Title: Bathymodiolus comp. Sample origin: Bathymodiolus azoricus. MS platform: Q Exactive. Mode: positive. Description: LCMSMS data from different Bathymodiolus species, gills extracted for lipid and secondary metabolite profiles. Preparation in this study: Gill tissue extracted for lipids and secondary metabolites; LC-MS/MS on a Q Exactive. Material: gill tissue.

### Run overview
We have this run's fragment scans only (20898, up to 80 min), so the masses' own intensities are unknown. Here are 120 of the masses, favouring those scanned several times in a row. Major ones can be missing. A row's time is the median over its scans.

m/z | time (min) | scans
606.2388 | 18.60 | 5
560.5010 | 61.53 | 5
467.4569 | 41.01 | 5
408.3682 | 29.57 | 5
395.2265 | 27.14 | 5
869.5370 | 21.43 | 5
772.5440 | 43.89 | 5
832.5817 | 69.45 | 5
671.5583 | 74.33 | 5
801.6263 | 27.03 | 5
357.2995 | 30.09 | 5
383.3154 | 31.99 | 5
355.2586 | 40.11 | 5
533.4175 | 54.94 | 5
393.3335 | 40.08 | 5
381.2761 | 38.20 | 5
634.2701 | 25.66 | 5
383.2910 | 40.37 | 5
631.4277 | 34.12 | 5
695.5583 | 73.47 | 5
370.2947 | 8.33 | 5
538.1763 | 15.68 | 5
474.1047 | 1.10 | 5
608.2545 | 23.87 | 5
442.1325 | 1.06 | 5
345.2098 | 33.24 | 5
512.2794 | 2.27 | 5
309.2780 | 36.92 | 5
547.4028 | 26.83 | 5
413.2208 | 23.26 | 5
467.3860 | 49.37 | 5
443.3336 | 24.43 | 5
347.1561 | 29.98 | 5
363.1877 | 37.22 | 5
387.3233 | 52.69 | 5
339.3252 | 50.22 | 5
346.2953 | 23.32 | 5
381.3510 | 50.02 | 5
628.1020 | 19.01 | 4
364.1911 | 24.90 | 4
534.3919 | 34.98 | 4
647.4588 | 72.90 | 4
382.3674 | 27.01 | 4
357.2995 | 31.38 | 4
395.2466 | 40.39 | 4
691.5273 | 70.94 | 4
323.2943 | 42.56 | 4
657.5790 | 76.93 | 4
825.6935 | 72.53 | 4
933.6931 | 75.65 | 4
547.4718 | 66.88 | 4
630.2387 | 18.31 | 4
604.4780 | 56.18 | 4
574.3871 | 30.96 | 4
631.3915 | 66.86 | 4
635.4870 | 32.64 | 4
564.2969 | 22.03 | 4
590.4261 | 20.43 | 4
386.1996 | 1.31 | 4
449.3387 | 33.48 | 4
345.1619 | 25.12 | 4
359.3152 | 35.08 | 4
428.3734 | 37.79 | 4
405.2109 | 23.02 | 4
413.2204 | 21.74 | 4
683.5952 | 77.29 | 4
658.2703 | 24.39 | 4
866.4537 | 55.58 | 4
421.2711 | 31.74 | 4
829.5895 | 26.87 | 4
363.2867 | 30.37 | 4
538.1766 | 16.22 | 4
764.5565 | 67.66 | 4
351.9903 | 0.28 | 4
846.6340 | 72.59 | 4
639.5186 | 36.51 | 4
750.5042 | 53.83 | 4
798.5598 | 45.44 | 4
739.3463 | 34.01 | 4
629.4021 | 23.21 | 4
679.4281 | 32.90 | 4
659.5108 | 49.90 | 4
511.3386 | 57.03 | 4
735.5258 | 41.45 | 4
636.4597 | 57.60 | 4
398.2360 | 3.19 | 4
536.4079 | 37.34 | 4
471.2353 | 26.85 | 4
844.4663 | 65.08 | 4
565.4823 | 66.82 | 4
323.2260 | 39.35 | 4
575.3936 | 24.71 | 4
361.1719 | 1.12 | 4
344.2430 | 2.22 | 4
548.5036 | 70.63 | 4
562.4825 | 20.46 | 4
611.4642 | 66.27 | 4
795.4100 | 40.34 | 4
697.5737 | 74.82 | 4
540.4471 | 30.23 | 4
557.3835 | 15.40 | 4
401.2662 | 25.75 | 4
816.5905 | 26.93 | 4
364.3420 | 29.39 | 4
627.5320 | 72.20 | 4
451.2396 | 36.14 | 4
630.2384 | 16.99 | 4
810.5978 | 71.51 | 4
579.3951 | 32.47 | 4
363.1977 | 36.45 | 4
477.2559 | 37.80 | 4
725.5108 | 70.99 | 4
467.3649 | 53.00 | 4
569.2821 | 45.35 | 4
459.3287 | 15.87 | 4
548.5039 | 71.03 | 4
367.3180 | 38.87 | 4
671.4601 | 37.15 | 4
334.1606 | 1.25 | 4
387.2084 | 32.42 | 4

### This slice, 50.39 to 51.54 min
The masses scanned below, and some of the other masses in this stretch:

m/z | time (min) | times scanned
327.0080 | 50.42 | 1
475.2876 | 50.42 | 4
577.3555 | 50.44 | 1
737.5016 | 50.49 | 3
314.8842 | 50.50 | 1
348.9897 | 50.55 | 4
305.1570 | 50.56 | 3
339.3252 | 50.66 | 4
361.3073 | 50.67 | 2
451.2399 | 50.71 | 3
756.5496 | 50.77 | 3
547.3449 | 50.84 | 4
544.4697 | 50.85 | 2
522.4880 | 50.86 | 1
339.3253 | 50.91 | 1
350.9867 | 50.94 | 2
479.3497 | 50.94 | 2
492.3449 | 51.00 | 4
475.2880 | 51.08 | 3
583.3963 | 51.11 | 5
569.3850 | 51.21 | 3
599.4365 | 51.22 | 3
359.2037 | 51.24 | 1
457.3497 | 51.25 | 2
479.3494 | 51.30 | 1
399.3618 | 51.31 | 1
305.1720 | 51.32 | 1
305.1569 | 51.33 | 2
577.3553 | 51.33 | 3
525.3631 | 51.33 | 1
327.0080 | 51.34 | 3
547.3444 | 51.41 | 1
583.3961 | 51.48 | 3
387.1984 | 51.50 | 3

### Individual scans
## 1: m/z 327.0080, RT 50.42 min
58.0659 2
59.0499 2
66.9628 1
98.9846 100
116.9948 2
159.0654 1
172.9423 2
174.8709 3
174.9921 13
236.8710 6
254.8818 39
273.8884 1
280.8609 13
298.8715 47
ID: Tentative composition C9H19Cl3O4P+.

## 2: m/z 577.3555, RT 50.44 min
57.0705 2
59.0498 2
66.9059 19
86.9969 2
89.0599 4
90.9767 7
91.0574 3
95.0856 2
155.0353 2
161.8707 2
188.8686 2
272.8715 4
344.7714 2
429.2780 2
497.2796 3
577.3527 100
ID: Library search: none. No confident formula. Low-mass fragments fit 95.0856 C7H11+, 89.0599 C4H9O2+, 59.0498 C3H7O+, 57.0705 C4H9+. Possible markers: 89.0599 (polyethylene glycol unit).

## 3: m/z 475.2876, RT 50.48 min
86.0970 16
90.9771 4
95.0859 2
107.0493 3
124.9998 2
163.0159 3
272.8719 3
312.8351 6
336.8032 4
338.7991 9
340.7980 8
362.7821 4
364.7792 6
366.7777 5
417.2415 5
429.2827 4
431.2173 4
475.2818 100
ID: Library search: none. No confident formula. Neutral losses: CH2O2 to 429.2827. Low-mass fragments fit 107.0493 C7H7O+, 95.0859 C7H11+, 86.0970 C5H12N+.

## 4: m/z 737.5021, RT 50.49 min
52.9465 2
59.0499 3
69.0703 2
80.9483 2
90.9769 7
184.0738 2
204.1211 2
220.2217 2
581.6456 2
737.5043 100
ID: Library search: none. No confident formula. Low-mass fragments fit 69.0703 C5H9+, 59.0499 C3H7O+.

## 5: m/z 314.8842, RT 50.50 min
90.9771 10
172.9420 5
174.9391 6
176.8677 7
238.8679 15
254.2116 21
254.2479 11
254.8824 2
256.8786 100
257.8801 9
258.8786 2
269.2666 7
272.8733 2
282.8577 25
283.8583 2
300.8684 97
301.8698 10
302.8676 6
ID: Likely inorganic or metal-containing ion. Estimated probability 0.80.

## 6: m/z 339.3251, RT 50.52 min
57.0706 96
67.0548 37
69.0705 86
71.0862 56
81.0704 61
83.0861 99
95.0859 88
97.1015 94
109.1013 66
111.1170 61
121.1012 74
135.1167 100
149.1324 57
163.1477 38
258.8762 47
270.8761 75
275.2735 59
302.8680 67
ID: C22H43O2+; most likely C22H44O3 as [M+H-H2O]+. No structure assigned. Estimated probability 0.79. Class: Fatty Acyls.
Fragment ions: 275.2735 C20H35+; 163.1477 C12H19+; 149.1324 C11H17+; 135.1167 C10H15+; 121.1012 C9H13+; 111.1170 C8H15+; 109.1013 C8H13+; 97.1015 C7H13+; 95.0859 C7H11+; 83.0861 C6H11+; 81.0704 C6H9+; 71.0862 C5H11+; 69.0705 C5H9+; 67.0548 C5H7+; 57.0706 C4H9+

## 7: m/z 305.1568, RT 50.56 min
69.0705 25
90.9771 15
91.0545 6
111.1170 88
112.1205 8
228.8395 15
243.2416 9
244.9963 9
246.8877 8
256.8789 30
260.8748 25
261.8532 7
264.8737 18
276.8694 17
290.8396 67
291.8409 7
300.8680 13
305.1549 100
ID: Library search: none. No confident formula. Low-mass fragments fit 111.1170 C8H15+, 91.0545 C7H7+, 69.0705 C5H9+.

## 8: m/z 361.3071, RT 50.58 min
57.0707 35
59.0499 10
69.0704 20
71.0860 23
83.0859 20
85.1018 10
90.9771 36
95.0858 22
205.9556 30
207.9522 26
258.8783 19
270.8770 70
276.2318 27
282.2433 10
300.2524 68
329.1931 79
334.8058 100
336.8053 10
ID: Composition C22H42NaO2+; not identified further. This ion alone may not settle the call. Some main peaks are unassigned, so the spectrum may be mixed.

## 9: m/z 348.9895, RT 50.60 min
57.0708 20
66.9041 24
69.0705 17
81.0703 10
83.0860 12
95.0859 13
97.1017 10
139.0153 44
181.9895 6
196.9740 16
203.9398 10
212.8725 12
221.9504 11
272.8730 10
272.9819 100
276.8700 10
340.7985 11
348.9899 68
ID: [M+Na]+ of C9H18Cl3O4P; probably Tris(1-chloro-2-propyl)phosphate, CC(CCl)OP(=O)(OC(C)CCl)OC(C)CCl or a near isomer. Estimated probability 0.76. Class: Organic phosphoric acids and derivatives.
Chance of each structure for C9H18Cl3O4P [M+Na]+: Tris(1-chloro-2-propyl)phosphate, CC(CCl)OP(=O)(OC(C)CCl)OC(C)CCl, p=0.29; Tris(3-chloropropyl) phosphate, O=P(OCCCCl)(OCCCCl)OCCCCl, p=0.05; bis(1-chloropropan-2-yl) 2-chloropropyl phosphate, CC(Cl)COP(=O)(OC(C)CCl)OC(C)CCl, p=0.04; Tris(2-chloropropyl) phosphate, CC(Cl)COP(=O)(OCC(C)Cl)OCC(C)Cl, p=0.03; something else, p=0.59
Fragment ions: 348.9899 C9H18Cl3NaO4P+ (precursor); 97.1017 C7H13+; 95.0859 C7H11+; 83.0860 C6H11+; 81.0703 C6H9+; 69.0705 C5H9+; 57.0708 C4H9+

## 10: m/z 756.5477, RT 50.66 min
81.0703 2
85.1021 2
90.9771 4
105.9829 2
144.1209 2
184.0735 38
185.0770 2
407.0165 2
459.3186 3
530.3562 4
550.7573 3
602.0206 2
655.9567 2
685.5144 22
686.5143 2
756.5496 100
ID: Tentative composition C40H80NNaO8P+. A better scan would help confirm this. Estimated probability 0.50.
Fragment ions: 756.5496 C40H80NNaO8P+ (precursor); 686.5143 C38H73NO7P+; 685.5144 C37H75NaO7P+ (loss of C3H5NO); 85.1021 C6H13+; 81.0703 C6H9+

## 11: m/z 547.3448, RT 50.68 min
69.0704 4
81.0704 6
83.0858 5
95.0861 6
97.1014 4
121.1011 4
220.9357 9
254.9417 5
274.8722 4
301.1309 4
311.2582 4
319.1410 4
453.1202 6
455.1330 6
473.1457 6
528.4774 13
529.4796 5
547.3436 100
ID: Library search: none. No confident formula. Low-mass fragments fit 121.1011 C9H13+, 97.1014 C7H13+, 95.0861 C7H11+, 83.0858 C6H11+, 81.0704 C6H9+, 69.0704 C5H9+.

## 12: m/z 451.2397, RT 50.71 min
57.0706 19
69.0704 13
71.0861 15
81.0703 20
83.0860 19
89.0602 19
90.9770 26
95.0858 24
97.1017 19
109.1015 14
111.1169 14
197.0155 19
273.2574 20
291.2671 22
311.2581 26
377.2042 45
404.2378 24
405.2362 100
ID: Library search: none. Ranked ion formulas (unconfirmed): C18H35N4O9+ 0.25. Neutral losses: CH2O2 to 405.2362. Low-mass fragments fit 111.1169 C8H15+, 109.1015 C8H13+, 97.1017 C7H13+, 95.0858 C7H11+, 89.0602 C4H9O2+, 83.0860 C6H11+, 81.0703 C6H9+, 71.0861 C5H11+, 69.0704 C5H9+, 57.0706 C4H9+. Possible markers: 89.0602 (polyethylene glycol unit).

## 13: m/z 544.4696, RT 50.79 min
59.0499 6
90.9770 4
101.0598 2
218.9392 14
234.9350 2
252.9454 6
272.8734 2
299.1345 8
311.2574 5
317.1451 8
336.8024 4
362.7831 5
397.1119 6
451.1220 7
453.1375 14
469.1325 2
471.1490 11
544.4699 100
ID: Tentative composition C33H63NNaO3+.

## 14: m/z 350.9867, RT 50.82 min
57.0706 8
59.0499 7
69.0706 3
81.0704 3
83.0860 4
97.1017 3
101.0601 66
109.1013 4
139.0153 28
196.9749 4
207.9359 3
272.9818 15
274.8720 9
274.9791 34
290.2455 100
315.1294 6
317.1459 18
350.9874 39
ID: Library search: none. No confident formula. Low-mass fragments fit 101.0601 C5H9O2+, 59.0499 C3H7O+, 57.0706 C4H9+.

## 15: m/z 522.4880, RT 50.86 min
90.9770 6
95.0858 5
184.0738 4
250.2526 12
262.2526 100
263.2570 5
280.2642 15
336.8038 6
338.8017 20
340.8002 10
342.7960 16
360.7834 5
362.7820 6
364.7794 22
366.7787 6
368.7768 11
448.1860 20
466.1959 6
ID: Tentatively the lipid Cer 33:2;O2 (C33H63NO3, [M+H]+). Estimated probability 0.68.
Fragment ions: 280.2642 C18H34NO+; 262.2526 C18H32N+; 250.2526 C17H32N+; 95.0858 C7H11+

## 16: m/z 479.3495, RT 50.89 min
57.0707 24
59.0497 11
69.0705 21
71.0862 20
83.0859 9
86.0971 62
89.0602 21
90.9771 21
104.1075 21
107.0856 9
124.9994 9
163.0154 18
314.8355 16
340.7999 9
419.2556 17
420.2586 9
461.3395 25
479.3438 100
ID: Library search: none. Ranked ion formulas (unconfirmed): C27H47N2O5+ 0.19. Neutral losses: H2O to 461.3395. Low-mass fragments fit 107.0856 C8H11+, 104.1075 C5H14NO+, 89.0602 C4H9O2+, 86.0971 C5H12N+, 83.0859 C6H11+, 71.0862 C5H11+, 69.0705 C5H9+, 59.0497 C3H7O+, 57.0707 C4H9+. Possible markers: 104.1075 (choline), 89.0602 (polyethylene glycol unit), 86.0971 (leucine or isoleucine immonium).

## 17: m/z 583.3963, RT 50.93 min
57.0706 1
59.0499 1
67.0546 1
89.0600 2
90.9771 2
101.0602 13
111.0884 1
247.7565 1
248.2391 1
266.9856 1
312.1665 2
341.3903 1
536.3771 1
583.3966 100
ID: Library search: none. No confident formula. Low-mass fragments fit 101.0602 C5H9O2+, 89.0600 C4H9O2+, 67.0546 C5H7+, 59.0499 C3H7O+, 57.0706 C4H9+.

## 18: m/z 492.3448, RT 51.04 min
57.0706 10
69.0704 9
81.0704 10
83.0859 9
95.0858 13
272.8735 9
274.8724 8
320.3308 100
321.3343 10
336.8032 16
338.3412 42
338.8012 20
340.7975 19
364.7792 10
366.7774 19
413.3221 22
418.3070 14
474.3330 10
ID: Likely the lipid LPE O-20:2 (C25H50NO6P, [M+H]+).

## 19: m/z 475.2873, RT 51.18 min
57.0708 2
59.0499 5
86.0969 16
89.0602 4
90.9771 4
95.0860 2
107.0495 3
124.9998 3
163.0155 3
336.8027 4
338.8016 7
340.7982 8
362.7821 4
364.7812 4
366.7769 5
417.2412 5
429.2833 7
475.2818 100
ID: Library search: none. No confident formula. Neutral losses: CH2O2 to 429.2833. Low-mass fragments fit 107.0495 C7H7O+, 95.0860 C7H11+, 89.0602 C4H9O2+, 86.0969 C5H12N+, 59.0499 C3H7O+. Possible markers: 89.0602 (polyethylene glycol unit).

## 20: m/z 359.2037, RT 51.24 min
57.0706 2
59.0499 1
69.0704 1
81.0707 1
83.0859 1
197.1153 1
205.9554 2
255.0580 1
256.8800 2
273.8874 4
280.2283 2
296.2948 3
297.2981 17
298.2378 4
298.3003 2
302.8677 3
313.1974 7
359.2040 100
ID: Tentative composition C16H32NaO7+. This spectrum alone may not be enough to confirm it.

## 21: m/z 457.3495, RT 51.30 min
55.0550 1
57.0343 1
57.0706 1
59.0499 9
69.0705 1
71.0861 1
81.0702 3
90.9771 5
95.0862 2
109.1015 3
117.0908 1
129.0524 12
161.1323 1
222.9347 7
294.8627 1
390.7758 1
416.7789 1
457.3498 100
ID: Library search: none. No confident formula. Low-mass fragments fit 161.1323 C12H17+, 109.1015 C8H13+, 95.0862 C7H11+, 81.0702 C6H9+, 71.0861 C5H11+, 69.0705 C5H9+, 59.0499 C3H7O+, 57.0706 C4H9+, 57.0343 C3H5O+, 55.0550 C4H7+.

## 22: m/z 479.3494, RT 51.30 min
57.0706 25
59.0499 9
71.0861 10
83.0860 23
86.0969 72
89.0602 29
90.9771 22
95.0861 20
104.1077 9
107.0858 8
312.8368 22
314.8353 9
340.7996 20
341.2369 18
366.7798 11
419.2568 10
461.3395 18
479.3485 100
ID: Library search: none. Ranked ion formulas (unconfirmed): C27H47N2O5+ 0.54. If right, neutral C27H46N2O5, [M+H]+. Assuming C27H47N2O5+: fragments: 461.3395 C27H45N2O4+, 107.0858 C8H11+, 104.1077 C5H14NO+, 95.0861 C7H11+, 86.0969 C5H12N+, 83.0860 C6H11+, 71.0861 C5H11+, 59.0499 C3H7O+, 57.0706 C4H9+. Neutral losses: H2O to 461.3395.

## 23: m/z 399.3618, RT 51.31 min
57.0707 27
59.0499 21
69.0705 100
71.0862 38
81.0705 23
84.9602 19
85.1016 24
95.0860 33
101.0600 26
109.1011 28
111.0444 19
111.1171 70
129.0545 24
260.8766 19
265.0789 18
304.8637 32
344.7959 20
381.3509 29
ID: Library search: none. No confident formula. Low-mass fragments fit 111.1171 C8H15+, 111.0444 C6H7O2+, 109.1011 C8H13+, 101.0600 C5H9O2+, 95.0860 C7H11+, 85.1016 C6H13+, 81.0705 C6H9+, 71.0862 C5H11+, 69.0705 C5H9+, 59.0499 C3H7O+, 57.0707 C4H9+.

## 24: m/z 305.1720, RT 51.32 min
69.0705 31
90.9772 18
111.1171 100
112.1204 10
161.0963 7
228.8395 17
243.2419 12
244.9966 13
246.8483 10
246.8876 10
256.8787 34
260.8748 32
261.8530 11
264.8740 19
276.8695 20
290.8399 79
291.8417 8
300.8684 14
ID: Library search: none. No confident formula. Low-mass fragments fit 111.1171 C8H15+, 69.0705 C5H9+.

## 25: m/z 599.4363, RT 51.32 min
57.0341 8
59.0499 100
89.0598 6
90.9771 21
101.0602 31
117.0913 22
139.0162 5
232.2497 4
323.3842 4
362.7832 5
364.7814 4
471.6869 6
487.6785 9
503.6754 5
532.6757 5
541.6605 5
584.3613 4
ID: [M+H]+ of C30H62O11; a weak lead is PPG (10), CC(O)COC(C)COC(C)COC(C)COC(C)COC(C)COC(C)COC(C)COC(C)COC(C)CO or something close to it. This ion alone may not settle the call. Estimated probability 0.54.
Fragment ions: 117.0913 C6H13O2+; 101.0602 C5H9O2+; 89.0598 C4H9O2+; 59.0499 C3H7O+; 57.0341 C3H5O+

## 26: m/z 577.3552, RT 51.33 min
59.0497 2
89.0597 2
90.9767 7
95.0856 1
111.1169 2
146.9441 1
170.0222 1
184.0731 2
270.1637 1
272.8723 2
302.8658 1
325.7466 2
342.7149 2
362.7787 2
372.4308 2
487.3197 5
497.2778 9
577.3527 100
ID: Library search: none. No confident formula. Low-mass fragments fit 111.1169 C8H15+, 95.0856 C7H11+, 89.0597 C4H9O2+, 59.0497 C3H7O+. Possible markers: 89.0597 (polyethylene glycol unit).

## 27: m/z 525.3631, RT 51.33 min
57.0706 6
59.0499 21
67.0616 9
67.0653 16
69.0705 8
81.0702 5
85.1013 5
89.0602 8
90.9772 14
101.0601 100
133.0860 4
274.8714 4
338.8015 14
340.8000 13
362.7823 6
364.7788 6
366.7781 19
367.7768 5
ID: Tentative composition C26H53O10+. Estimated probability 0.60.
Chance of each structure for C26H52O10 [M+H]+: CC(=O)OC(C)COC(C)COC(C)COC(C)COC(C)COC(C)COC(C)COC(C)CO (in silico), p=0.06; CC(=O)OCCCOCCCOCCCOCCCOCCCOCCCOCCCOCCCO, p=0.03; CC(=O)OCC(C)OCC(C)OCC(C)OCC(C)OCC(C)OCC(C)OCC(C)OCC(C)O (in silico), p=0.03; something else, p=0.88
Fragment ions: 101.0601 C5H9O2+; 89.0602 C4H9O2+; 85.1013 C6H13+; 81.0702 C6H9+; 69.0705 C5H9+; 59.0499 C3H7O+; 57.0706 C4H9+

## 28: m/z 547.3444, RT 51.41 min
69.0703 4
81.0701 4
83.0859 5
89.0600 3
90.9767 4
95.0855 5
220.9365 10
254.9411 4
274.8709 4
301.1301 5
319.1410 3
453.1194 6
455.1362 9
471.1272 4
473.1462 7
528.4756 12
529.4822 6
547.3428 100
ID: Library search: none. No confident formula. Low-mass fragments fit 95.0855 C7H11+, 89.0600 C4H9O2+, 83.0859 C6H11+, 81.0701 C6H9+, 69.0703 C5H9+. Possible markers: 89.0600 (polyethylene glycol unit).

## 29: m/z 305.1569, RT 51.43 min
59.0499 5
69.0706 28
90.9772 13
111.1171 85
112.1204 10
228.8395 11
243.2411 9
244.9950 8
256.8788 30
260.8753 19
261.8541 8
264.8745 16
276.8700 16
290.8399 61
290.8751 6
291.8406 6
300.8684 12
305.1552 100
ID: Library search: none. No confident formula. Low-mass fragments fit 111.1171 C8H15+, 69.0706 C5H9+, 59.0499 C3H7O+.

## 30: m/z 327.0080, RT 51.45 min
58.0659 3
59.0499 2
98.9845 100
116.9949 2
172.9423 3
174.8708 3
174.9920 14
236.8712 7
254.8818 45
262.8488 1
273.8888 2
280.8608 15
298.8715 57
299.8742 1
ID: Tentative composition C9H19Cl3O4P+. Some main peaks are unassigned, so the spectrum may be mixed.

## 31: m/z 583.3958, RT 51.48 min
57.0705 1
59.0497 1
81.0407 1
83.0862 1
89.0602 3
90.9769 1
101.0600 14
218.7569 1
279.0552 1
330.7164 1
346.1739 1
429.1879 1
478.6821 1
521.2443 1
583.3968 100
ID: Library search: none. Ranked ion formulas (unconfirmed): C31H55N2O8+ 0.18. Low-mass fragments fit 101.0600 C5H9O2+, 89.0602 C4H9O2+, 83.0862 C6H11+, 59.0497 C3H7O+, 57.0705 C4H9+. Possible markers: 89.0602 (polyethylene glycol unit).

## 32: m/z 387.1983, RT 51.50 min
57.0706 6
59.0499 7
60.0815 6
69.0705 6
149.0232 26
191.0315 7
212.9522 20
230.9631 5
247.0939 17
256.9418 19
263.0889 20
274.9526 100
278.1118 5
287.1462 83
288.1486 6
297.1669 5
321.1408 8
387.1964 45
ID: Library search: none. No confident formula. Low-mass fragments fit 69.0705 C5H9+, 60.0815 C3H10N+, 59.0499 C3H7O+, 57.0706 C4H9+.

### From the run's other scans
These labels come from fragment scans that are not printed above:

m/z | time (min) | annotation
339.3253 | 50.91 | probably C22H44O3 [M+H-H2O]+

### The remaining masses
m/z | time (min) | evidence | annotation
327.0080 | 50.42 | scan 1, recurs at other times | tentatively C9H19Cl3O4P+ (perhaps background, or a peak's tail)
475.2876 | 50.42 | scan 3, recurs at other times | unlabelled (perhaps background, or a peak's tail)
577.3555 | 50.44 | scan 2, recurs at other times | unlabelled (perhaps background, or a peak's tail)
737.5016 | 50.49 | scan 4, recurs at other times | unlabelled (perhaps background, or a peak's tail)
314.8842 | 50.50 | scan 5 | probably an inorganic or metal-containing ion
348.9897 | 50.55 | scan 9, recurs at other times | likely Tris(1-chloro-2-propyl)phosphate or an isomer, C9H18Cl3O4P [M+Na]+, usually a lab contaminant (perhaps background, or a peak's tail)
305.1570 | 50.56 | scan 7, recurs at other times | unlabelled (perhaps background, or a peak's tail)
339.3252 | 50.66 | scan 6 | probably C22H44O3 [M+H-H2O]+
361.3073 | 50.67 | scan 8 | probably C22H42NaO2+ (the spectrum may be mixed)
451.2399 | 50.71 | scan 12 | unlabelled
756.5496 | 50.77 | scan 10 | tentatively C40H80NNaO8P+
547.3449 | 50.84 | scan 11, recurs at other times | unlabelled (perhaps background, or a peak's tail)
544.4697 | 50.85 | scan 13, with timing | probably [M+Na]+ of the molecule that gives 522.4880 (tentatively Cer 33:2;O2)
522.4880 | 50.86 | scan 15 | tentatively Cer 33:2;O2, C33H63NO3 [M+H]+
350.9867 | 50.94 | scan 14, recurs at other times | unlabelled (perhaps background, or a peak's tail)
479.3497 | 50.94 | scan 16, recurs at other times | unlabelled (perhaps background, or a peak's tail)
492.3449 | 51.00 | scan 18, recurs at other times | likely LPE O-20:2, C25H50NO6P [M+H]+ (perhaps background, or a peak's tail)
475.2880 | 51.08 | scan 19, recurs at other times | unlabelled (perhaps background, or a peak's tail)
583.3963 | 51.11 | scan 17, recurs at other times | unlabelled (perhaps background, or a peak's tail)
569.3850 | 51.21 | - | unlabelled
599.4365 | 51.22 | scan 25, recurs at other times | tentatively PPG (10) or an isomer, C30H62O11 [M+H]+, usually a lab contaminant (perhaps background, or a peak's tail)
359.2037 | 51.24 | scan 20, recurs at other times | tentatively C16H32NaO7+ (perhaps background, or a peak's tail)
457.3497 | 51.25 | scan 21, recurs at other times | unlabelled (perhaps background, or a peak's tail)
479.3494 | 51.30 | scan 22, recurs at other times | unlabelled (perhaps background, or a peak's tail)
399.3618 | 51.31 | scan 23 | unlabelled
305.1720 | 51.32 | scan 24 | unlabelled
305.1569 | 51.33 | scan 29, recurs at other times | unlabelled (perhaps background, or a peak's tail)
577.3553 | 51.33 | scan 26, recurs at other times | unlabelled (perhaps background, or a peak's tail)
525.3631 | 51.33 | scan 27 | tentatively C26H53O10+
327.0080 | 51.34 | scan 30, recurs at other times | tentatively C9H19Cl3O4P+ (the spectrum may be mixed) (perhaps background, or a peak's tail)
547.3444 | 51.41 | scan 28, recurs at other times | unlabelled (perhaps background, or a peak's tail)
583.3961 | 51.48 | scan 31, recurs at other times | unlabelled (perhaps background, or a peak's tail)
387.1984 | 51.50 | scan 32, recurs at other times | unlabelled (perhaps background, or a peak's tail)

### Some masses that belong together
- At 50.86 min, 2 masses probably come from one molecule, tentatively Cer 33:2;O2 (C33H63NO3): 522.4880 [M+H]+ and 544.4697 [M+Na]+.